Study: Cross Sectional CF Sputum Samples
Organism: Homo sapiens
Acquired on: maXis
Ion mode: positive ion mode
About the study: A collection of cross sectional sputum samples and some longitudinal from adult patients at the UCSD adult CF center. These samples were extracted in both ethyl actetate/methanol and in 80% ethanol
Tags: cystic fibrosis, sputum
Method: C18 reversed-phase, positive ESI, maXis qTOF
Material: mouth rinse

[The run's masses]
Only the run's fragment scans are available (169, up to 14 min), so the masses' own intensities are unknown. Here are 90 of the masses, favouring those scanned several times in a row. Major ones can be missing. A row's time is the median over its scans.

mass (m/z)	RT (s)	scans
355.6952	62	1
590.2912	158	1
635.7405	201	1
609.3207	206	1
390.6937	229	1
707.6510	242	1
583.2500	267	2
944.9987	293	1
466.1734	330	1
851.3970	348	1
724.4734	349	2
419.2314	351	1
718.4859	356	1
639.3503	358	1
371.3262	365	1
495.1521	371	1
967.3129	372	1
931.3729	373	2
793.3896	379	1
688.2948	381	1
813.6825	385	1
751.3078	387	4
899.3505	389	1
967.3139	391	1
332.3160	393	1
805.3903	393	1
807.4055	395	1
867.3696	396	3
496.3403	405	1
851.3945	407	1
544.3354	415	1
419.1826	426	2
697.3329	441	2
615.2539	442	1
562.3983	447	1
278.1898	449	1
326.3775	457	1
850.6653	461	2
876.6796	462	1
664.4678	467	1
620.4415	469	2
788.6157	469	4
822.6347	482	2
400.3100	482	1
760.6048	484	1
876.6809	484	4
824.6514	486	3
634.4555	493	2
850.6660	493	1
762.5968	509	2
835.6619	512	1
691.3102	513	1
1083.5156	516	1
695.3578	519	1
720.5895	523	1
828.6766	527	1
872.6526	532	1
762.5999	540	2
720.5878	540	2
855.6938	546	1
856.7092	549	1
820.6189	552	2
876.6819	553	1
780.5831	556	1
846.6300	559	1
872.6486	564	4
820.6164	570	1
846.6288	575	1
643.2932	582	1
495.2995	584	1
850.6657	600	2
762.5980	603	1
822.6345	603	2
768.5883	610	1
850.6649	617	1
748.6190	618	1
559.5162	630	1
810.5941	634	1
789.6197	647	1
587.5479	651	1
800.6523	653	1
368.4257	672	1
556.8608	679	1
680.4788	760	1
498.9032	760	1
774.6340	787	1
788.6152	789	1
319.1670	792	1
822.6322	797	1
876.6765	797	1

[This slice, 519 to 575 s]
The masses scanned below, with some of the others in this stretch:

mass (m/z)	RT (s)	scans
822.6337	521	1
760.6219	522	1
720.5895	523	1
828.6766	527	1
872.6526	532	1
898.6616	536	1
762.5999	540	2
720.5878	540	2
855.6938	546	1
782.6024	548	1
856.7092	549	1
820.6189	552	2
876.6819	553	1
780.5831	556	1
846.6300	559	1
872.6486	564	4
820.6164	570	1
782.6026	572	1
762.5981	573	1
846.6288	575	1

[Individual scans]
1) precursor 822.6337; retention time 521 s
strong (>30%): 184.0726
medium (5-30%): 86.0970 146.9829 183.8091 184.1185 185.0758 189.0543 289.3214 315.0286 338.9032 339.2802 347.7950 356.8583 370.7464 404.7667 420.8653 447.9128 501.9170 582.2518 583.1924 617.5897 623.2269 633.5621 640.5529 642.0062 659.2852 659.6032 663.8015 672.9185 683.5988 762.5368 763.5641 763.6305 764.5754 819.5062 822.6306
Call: Mass differences fit C3H9N to 763.5641. Ion C48H89NO7P+, likely [M+H]+ of C48H88NO7P; structure open. Class: Glycerophospholipids.

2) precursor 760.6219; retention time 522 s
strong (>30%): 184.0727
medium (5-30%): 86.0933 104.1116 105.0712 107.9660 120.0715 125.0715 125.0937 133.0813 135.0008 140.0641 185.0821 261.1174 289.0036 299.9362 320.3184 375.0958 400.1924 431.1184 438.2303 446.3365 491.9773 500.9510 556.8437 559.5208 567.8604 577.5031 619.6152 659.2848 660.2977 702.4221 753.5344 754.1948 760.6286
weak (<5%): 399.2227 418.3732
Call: Lipid: PC O-35:1 (C43H86NO7P, [M+H]+).

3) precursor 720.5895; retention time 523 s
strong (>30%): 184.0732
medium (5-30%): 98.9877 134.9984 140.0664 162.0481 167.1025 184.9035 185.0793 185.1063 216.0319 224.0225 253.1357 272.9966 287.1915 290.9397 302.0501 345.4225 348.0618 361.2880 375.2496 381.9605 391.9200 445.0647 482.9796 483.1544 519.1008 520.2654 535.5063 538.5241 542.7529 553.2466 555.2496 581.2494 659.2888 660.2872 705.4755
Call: ether phosphatidylcholine; PC O-32:0; C40H82NO7P; [M+H]+.

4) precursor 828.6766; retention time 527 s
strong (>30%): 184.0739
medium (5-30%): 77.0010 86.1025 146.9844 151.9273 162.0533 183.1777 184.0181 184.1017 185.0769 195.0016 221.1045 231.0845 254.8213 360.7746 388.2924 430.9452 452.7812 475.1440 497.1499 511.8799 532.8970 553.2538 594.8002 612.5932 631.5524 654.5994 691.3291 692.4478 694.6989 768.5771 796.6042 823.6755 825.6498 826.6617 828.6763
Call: A weak lead: PC O-40:2, C48H94NO7P, [M+H]+. This scan alone may not settle the call.

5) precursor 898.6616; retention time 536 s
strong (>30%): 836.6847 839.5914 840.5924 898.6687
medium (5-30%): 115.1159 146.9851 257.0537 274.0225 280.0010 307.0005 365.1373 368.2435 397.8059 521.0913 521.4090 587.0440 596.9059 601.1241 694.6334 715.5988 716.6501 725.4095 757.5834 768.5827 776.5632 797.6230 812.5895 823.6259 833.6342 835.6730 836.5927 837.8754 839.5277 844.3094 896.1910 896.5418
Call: Mass differences fit C3H9N to 839.5914. Ion formula probably C52H94NNaO7P+. Another ion of the same compound would help confirm this.

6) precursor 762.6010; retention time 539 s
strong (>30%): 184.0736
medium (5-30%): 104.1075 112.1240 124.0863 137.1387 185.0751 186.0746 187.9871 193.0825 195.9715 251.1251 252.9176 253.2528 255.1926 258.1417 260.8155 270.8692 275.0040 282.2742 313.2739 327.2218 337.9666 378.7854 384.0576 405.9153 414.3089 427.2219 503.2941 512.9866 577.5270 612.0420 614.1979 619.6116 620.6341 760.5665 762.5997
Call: Fragments are those of a phosphatidylcholine. Mass fits PC 34:0, C42H84NO8P, as [M+H]+.

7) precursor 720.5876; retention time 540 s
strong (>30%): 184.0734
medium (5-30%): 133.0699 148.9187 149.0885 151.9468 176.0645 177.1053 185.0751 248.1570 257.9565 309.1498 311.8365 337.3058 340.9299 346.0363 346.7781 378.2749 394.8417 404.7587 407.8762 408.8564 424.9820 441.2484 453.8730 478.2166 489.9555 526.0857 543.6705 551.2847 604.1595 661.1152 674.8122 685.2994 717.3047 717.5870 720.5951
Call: [M+H]+ of PC O-32:0, C40H82NO7P (rule-based lipid annotation). Sum composition; the individual chains are not resolved.

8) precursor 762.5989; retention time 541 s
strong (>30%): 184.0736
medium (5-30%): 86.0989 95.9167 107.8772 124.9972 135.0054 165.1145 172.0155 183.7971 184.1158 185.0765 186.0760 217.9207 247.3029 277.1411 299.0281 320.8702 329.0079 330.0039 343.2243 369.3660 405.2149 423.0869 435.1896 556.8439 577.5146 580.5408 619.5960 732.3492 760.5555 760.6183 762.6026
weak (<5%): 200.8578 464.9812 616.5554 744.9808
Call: Fragments are those of a phosphatidylcholine. Mass fits PC 34:0, C42H84NO8P, as [M+H]+.

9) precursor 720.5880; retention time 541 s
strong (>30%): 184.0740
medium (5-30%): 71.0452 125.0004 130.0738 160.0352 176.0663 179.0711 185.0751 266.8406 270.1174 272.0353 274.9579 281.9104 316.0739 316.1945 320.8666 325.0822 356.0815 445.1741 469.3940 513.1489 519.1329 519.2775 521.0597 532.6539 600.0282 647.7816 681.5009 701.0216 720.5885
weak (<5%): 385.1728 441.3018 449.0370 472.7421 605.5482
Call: [M+H]+ of PC O-32:0, C40H82NO7P (rule-based lipid annotation).

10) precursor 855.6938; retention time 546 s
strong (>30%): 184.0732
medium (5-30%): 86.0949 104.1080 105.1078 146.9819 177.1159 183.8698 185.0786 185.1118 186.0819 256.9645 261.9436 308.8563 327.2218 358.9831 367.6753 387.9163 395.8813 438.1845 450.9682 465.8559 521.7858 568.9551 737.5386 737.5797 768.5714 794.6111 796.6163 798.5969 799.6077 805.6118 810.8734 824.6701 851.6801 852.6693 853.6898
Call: Ion formula probably C49H96N2O7P+.

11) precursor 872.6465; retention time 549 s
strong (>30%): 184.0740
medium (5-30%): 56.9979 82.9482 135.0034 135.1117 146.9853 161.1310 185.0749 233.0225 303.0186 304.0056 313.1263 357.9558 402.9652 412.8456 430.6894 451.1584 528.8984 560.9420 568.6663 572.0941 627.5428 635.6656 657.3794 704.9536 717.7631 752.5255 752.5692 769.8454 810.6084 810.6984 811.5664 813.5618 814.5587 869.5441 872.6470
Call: Ion formula probably C52H91NO7P+. This scan alone may not settle the call.

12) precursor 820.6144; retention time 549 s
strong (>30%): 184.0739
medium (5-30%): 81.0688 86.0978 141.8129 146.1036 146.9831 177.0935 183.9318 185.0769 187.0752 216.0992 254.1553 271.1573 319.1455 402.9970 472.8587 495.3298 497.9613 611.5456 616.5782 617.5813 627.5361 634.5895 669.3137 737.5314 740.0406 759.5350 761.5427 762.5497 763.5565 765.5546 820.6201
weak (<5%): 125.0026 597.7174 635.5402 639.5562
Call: A weak lead: PC O-40:6, C48H86NO7P, [M+H]+. This scan alone may not settle the call.

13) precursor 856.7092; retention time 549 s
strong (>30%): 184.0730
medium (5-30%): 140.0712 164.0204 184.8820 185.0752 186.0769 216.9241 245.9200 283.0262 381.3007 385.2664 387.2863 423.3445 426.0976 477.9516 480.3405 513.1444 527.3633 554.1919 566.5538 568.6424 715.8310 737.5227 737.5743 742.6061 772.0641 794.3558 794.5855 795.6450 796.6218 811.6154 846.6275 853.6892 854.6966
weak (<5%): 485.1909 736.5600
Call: Lipid: PC O-42:2 (C50H98NO7P, [M+H]+). Sum composition; the individual chains are not resolved.

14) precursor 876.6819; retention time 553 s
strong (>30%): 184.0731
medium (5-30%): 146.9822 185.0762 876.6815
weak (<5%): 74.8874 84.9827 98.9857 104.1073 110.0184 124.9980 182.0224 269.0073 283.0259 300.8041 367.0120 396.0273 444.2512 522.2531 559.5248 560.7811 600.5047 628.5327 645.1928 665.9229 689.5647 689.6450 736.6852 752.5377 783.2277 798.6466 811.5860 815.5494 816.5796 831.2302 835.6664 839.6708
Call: Probably PC O-44:6, C52H94NO7P, as [M+H]+.

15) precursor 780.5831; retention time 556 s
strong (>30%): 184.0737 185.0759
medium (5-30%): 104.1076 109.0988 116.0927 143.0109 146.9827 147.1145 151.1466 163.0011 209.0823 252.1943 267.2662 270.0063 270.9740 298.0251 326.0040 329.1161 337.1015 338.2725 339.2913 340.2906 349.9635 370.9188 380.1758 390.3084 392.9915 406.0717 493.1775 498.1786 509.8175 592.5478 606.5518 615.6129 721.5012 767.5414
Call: Ion formula probably C43H84NNaO7P+. Another ion of the same compound would help confirm this.

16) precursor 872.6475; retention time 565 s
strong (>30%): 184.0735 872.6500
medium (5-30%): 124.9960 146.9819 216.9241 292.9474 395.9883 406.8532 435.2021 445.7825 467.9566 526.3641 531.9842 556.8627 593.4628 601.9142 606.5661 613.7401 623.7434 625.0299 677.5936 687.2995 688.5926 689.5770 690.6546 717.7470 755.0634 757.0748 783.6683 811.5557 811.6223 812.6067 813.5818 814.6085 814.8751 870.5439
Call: The ion is C50H92NNaO7P+. Class: Glycerophospholipids. Another ion of the same compound would help confirm this.

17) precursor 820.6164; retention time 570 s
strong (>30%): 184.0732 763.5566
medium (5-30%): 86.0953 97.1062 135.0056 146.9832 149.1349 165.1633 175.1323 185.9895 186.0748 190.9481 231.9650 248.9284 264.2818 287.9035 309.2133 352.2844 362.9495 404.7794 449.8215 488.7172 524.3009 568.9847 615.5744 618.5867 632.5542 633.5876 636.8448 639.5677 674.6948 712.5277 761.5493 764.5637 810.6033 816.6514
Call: A weak lead: PC O-40:6, C48H86NO7P, [M+H]+. This scan alone may not settle the call.

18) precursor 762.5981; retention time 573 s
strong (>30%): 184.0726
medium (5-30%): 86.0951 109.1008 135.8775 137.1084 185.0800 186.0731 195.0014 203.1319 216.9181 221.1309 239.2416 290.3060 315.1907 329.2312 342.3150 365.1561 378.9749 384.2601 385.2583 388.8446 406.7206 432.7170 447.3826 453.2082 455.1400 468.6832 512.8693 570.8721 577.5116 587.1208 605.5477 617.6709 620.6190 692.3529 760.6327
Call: Fragments are those of a phosphatidylcholine. Mass fits PC 34:0, C42H84NO8P, as [M+H]+.

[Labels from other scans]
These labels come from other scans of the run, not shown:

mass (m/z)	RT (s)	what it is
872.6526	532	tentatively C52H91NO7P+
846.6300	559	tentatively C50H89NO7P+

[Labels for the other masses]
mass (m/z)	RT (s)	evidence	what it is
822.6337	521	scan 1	probably C48H88NO7P [M+H]+
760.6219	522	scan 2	PC O-35:1, C43H86NO7P [M+H]+
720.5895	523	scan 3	PC O-32:0, C40H82NO7P [M+H]+
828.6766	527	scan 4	tentatively PC O-40:2, C48H94NO7P [M+H]+
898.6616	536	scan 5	tentatively C52H94NNaO7P+
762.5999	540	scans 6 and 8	PC 34:0, C42H84NO8P [M+H]+
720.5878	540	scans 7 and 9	PC O-32:0, C40H82NO7P [M+H]+
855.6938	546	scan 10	tentatively C49H96N2O7P+
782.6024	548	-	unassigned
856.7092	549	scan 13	PC O-42:2, C50H98NO7P [M+H]+
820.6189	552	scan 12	tentatively PC O-40:6, C48H86NO7P [M+H]+
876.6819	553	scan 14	likely PC O-44:6, C52H94NO7P [M+H]+
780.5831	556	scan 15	tentatively C43H84NNaO7P+
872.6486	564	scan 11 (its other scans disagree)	tentatively C52H91NO7P+
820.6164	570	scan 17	tentatively PC O-40:6, C48H86NO7P [M+H]+
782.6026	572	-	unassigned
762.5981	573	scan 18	PC 34:0, C42H84NO8P [M+H]+
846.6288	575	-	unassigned